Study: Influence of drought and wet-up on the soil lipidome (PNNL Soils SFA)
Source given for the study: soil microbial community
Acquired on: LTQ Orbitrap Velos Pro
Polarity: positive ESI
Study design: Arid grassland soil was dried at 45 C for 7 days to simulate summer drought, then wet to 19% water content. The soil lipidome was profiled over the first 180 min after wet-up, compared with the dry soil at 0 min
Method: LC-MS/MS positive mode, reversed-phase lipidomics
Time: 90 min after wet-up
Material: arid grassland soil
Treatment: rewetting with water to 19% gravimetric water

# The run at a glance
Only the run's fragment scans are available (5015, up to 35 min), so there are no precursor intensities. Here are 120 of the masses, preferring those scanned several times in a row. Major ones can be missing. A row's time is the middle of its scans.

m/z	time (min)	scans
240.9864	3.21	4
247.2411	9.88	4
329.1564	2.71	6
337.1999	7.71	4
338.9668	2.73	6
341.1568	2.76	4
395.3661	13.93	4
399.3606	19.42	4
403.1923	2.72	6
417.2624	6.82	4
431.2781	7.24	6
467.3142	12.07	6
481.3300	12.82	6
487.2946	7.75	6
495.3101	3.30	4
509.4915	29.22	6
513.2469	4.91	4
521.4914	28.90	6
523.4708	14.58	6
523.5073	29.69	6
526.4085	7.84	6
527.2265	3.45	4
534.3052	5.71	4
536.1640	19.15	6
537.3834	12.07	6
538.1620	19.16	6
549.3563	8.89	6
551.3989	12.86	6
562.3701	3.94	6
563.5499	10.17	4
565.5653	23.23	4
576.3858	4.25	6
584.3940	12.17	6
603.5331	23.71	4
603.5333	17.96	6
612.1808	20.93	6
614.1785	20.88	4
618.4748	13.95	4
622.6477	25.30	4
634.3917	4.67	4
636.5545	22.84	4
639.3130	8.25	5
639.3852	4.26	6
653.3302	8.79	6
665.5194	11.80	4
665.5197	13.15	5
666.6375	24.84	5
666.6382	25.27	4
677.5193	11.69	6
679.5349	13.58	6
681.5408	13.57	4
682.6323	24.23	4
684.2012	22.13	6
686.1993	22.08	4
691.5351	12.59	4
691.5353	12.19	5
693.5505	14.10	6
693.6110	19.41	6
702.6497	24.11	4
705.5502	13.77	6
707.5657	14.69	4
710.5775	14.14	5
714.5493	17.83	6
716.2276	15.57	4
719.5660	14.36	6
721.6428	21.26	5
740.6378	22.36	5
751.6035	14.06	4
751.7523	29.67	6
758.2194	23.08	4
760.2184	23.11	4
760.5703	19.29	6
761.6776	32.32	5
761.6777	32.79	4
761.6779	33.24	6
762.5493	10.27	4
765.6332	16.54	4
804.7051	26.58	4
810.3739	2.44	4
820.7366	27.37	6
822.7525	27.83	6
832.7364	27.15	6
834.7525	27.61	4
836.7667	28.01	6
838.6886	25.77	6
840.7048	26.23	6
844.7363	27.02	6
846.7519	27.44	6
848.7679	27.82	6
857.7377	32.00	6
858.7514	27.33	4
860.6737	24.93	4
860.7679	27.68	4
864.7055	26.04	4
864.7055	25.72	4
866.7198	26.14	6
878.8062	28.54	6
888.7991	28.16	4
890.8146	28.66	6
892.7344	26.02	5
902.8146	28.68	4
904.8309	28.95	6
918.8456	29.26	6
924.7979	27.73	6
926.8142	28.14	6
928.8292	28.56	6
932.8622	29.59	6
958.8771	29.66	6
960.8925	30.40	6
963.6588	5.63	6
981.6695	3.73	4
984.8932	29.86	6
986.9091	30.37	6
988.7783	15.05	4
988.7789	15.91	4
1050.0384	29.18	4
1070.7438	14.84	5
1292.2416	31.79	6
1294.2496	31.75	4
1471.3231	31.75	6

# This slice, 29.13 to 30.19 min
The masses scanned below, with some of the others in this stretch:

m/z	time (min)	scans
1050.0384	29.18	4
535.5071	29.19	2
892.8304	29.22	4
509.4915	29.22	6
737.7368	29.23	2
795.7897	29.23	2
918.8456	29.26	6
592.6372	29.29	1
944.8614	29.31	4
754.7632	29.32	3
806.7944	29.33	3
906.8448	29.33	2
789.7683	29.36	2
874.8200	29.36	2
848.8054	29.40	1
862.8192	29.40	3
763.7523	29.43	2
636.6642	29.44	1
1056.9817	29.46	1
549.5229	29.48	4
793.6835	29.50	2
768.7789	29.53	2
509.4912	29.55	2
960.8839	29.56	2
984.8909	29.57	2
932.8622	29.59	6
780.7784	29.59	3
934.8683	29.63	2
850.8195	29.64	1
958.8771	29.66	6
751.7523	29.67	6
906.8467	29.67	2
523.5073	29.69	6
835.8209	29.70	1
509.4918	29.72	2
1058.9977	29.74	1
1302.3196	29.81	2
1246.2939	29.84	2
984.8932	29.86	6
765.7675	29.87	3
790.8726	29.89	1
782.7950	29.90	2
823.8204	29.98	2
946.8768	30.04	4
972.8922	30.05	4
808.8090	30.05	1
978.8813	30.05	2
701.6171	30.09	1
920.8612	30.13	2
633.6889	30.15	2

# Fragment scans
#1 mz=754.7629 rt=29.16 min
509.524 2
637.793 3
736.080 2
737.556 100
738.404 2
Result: Ion formula probably C48H100NO4+. This scan alone may not settle the call.

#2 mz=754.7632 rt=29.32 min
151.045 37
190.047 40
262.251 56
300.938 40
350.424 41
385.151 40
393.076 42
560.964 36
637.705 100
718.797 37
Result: Ion formula probably C48H100NO4+. This scan alone may not settle the call.

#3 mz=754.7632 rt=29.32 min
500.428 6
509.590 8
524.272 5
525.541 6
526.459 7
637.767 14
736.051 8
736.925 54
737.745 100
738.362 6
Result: Ion formula probably C48H100NO4+.

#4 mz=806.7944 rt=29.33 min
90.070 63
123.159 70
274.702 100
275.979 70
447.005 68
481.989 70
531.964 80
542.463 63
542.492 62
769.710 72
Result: Ion formula probably C52H104NO4+. This scan alone may not settle the call.

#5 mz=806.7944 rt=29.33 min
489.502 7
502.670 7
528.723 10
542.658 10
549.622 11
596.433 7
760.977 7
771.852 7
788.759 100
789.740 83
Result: Ion formula probably C52H104NO4+.
Peaks:
- 489.502: C34H65O+

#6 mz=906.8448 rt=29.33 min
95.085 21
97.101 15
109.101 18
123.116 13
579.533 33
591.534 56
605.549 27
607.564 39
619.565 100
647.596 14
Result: [M+NH4]+ of TG 54:1, C57H108O6 (rule-based lipid annotation).
Peaks:
- 95.085: C7H11+
- 97.101: C7H13+
- 109.101: C8H13+
- 123.116: C9H15+
- 579.533: C37H71O4+
- 591.534: C38H71O4+
- 605.549: C39H73O4+
- 607.564: C39H75O4+
- 619.565: C40H75O4+
- 647.596: C42H79O4+

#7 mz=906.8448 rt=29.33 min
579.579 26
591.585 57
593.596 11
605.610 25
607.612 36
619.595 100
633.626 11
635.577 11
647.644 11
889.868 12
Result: Ion formula probably C57H112NO6+.

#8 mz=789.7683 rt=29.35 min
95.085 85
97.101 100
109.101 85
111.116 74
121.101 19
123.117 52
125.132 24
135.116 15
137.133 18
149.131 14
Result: Ion formula probably C52H101O4+. This ion alone may not settle the call.
Peaks:
- 95.085: C7H11+
- 97.101: C7H13+
- 109.101: C8H13+
- 111.116: C8H15+
- 121.101: C9H13+
- 123.117: C9H15+
- 125.132: C9H17+
- 135.116: C10H15+
- 137.133: C10H17+

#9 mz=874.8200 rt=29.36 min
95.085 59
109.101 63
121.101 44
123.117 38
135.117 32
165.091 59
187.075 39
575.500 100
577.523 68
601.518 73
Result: Ion formula probably C56H108NO5+.
Peaks:
- 95.085: C7H11+
- 109.101: C8H13+
- 121.101: C9H13+
- 123.117: C9H15+
- 135.117: C10H15+
- 165.091: C10H13O2+
- 187.075: C12H11O2+
- 575.500: C37H67O4+

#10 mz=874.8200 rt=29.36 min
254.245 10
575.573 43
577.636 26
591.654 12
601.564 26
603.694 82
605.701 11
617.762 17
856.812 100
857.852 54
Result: Ion C56H108NO5+, likely [M+H]+ of C56H107NO5; structure open.

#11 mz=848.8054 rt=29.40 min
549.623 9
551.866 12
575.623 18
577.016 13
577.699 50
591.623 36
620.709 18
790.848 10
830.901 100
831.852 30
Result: Ion formula probably C54H106NO5+. This scan alone may not settle the call.

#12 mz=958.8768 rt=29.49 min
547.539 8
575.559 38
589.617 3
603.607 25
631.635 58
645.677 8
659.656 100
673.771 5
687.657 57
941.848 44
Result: Ion formula C61H116NO6+; adduct and structure open.
Peaks:
- 603.607: C41H79O2+
- 631.635: C43H83O2+
- 941.848: C61H113O6+ (NH3 lost)

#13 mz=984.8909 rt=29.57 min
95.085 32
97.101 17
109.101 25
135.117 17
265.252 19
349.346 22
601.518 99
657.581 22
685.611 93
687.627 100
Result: Lipid: TG 60:4 (C63H114O6, [M+NH4]+). Only the total of carbons and double bonds is known.
Peaks:
- 95.085: C7H11+
- 97.101: C7H13+
- 109.101: C8H13+
- 135.117: C10H15+
- 265.252: C18H33O+
- 349.346: C24H45O+
- 601.518: C39H69O4+
- 657.581: C43H77O4+
- 685.611: C45H81O4+
- 687.627: C45H83O4+

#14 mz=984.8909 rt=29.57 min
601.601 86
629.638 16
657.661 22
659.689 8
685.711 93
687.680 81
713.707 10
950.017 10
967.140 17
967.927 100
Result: Ion formula probably C63H118NO6+.

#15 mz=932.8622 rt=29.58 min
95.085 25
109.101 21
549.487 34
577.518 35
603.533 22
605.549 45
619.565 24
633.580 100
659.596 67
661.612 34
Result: Lipid: TG 56:2 (C59H110O6, [M+NH4]+). Sum composition; the individual chains are not resolved.
Peaks:
- 95.085: C7H11+
- 109.101: C8H13+
- 549.487: C35H65O4+
- 577.518: C37H69O4+
- 603.533: C39H71O4+
- 605.549: C39H73O4+
- 619.565: C40H75O4+
- 633.580: C41H77O4+
- 659.596: C43H79O4+
- 661.612: C43H81O4+

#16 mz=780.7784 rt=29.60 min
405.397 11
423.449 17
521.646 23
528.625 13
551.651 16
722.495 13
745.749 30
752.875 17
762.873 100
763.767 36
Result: Ion formula probably C50H102NO4+. This scan alone may not settle the call.

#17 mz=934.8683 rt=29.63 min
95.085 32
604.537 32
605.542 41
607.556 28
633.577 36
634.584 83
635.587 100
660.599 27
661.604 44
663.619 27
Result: Ion formula probably C59H114NO6+. The selected precursor is its M+2 isotope peak.

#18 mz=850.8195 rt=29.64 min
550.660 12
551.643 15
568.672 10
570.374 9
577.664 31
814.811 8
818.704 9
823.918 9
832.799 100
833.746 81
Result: Ion formula probably C54H108NO5+.

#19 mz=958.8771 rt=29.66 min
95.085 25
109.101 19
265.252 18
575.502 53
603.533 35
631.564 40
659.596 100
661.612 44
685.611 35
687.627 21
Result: Level 3: TG 58:3 | C61H112O6 | [M+NH4]+.
Peaks:
- 95.085: C7H11+
- 109.101: C8H13+
- 265.252: C18H33O+
- 575.502: C37H67O4+
- 603.533: C39H71O4+
- 631.564: C41H75O4+
- 659.596: C43H79O4+
- 661.612: C43H81O4+
- 685.611: C45H81O4+
- 687.627: C45H83O4+

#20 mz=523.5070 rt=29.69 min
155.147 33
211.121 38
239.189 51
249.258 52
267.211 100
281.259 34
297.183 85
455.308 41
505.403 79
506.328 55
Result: Ion formula probably C34H67O3+.

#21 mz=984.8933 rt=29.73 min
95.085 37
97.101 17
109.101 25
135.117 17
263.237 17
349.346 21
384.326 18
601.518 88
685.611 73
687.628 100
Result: [M+NH4]+ of TG 60:4, C63H114O6 (rule-based lipid annotation). Only the total of carbons and double bonds is known.
Peaks:
- 95.085: C7H11+
- 97.101: C7H13+
- 109.101: C8H13+
- 135.117: C10H15+
- 263.237: C18H31O+
- 349.346: C24H45O+
- 384.326: C26H42NO+
- 601.518: C39H69O4+
- 685.611: C45H81O4+
- 687.628: C45H83O4+

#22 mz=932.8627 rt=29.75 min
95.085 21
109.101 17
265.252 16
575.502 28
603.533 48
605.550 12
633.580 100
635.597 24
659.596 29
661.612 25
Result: Lipid: TG 56:2 (C59H110O6, [M+NH4]+).
Peaks:
- 95.085: C7H11+
- 109.101: C8H13+
- 265.252: C18H33O+
- 575.502: C37H67O4+
- 603.533: C39H71O4+
- 605.550: C39H73O4+
- 633.580: C41H77O4+
- 635.597: C41H79O4+
- 659.596: C43H79O4+
- 661.612: C43H81O4+

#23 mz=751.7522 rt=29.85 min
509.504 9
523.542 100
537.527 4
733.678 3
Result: Ion formula probably C49H99O4+.
Peaks:
- 523.542: C35H71O2+

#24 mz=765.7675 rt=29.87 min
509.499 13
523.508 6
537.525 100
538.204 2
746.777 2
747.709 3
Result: Ion formula probably C50H101O4+. This scan alone may not settle the call.

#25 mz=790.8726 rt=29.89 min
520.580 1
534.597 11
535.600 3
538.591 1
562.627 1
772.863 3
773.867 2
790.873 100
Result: Tentatively N,N-dioctadecyloctadecan-1-amine oxide, CCCCCCCCCCCCCCCCCC[N+]([O-])(CCCCCCCCCCCCCCCCCC)CCCCCCCCCCCCCCCCCC or a related isomer (C54H111NO, [M+H]+).
Peaks:
- 520.580: C36H74N+
- 534.597: C37H76N+
- 538.591: C36H76NO+
- 562.627: C39H80N+
- 772.863: C54H110N+ (H2O lost)
- 790.873: precursor

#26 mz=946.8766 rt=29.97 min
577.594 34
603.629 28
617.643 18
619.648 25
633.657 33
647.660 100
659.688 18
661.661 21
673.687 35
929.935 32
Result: Ion formula probably C60H116NO6+.

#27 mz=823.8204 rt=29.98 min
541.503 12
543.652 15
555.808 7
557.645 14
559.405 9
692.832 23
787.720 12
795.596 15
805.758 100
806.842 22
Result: Ion formula probably C52H107N2O4+. This scan alone may not settle the call.

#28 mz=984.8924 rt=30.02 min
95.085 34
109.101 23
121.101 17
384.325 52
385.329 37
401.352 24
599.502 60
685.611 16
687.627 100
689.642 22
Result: Ion formula C63H118NO6+; adduct and structure open. Class: Glycerolipids.
Peaks:
- 95.085: C7H11+
- 109.101: C8H13+
- 121.101: C9H13+
- 384.325: C26H42NO+
- 385.329: C23H45O4+
- 599.502: C39H67O4+
- 685.611: C45H81O4+
- 687.627: C45H83O4+
- 689.642: C45H85O4+

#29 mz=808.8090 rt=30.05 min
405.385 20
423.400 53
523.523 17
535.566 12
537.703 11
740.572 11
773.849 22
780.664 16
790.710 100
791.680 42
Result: Ion formula probably C52H106NO4+. This scan alone may not settle the call.

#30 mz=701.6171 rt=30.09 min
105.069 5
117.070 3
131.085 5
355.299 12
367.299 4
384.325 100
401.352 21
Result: Tentatively CCCCCCC(O)CCCCCCCCCCC(=O)NCc1cccc(CNC(=O)CCCCCCCCCCC(O)CCCCCC)c1 or a related isomer (C44H80N2O4, [M+H]+). Class: Fatty Acyls.
Peaks:
- 105.069: C8H9+
- 131.085: C10H11+
- 355.299: C25H39O+
- 367.299: C26H39O+
- 384.325: C26H42NO+
- 401.352: C26H45N2O+

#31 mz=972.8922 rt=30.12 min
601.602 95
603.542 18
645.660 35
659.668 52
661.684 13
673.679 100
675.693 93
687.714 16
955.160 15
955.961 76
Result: Ion formula probably C62H118NO6+.

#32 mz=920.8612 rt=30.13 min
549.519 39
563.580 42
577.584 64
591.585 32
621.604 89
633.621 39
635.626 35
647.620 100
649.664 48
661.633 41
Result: Ion formula probably C58H114NO6+.

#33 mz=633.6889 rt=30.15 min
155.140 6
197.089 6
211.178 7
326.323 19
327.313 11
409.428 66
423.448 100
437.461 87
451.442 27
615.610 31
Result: Ion formula probably C44H89O+. This scan alone may not settle the call. Much of the strong signal is not assigned to this ion.

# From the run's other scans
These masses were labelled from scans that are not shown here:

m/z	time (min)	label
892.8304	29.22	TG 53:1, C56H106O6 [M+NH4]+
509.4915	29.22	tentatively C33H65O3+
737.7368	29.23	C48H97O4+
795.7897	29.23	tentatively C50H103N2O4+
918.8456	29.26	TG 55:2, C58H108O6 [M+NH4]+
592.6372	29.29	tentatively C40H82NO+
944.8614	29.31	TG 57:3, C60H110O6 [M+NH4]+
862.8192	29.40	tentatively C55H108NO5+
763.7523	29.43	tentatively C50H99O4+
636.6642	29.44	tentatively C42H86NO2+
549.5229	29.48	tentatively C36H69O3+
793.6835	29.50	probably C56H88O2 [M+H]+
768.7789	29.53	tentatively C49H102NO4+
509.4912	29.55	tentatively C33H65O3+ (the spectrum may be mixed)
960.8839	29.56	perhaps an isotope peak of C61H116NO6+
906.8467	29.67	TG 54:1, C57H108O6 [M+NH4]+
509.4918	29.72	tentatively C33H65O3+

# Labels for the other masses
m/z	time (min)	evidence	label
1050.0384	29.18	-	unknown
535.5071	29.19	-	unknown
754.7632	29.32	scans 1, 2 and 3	tentatively C48H100NO4+
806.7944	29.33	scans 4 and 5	tentatively C52H104NO4+
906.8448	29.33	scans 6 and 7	TG 54:1, C57H108O6 [M+NH4]+
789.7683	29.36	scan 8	tentatively C52H101O4+
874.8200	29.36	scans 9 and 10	probably C56H107NO5 [M+H]+
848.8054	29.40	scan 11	tentatively C54H106NO5+
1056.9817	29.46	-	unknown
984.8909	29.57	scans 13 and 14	TG 60:4, C63H114O6 [M+NH4]+
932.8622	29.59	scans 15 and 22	TG 56:2, C59H110O6 [M+NH4]+
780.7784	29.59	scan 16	tentatively C50H102NO4+
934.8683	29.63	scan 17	perhaps an isotope peak of C59H114NO6+
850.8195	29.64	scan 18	tentatively C54H108NO5+
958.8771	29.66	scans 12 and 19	TG 58:3, C61H112O6 [M+NH4]+
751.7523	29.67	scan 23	tentatively C49H99O4+
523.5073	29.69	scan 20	tentatively C34H67O3+
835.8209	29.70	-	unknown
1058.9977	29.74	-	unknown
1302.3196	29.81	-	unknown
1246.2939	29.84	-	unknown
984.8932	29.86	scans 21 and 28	TG 60:4, C63H114O6 [M+NH4]+
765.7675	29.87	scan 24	tentatively C50H101O4+
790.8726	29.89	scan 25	tentatively N,N-dioctadecyloctadecan-1-amine oxide or an isomer, C54H111NO [M+H]+, usually a lab contaminant
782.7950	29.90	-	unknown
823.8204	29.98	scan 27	tentatively C52H107N2O4+
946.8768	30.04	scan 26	tentatively C60H116NO6+
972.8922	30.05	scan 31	tentatively C62H118NO6+
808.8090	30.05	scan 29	tentatively C52H106NO4+
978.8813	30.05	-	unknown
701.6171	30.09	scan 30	tentatively CCCCCCC(O)CCCCCCCCCCC(=O)NCc1cccc(CNC(=O)CCCCCCCCCCC(O)CCCCCC)c1 or an isomer, C44H80N2O4 [M+H]+, usually a lab contaminant
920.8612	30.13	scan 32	tentatively C58H114NO6+
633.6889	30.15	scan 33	tentatively C44H89O+ (the spectrum may be mixed)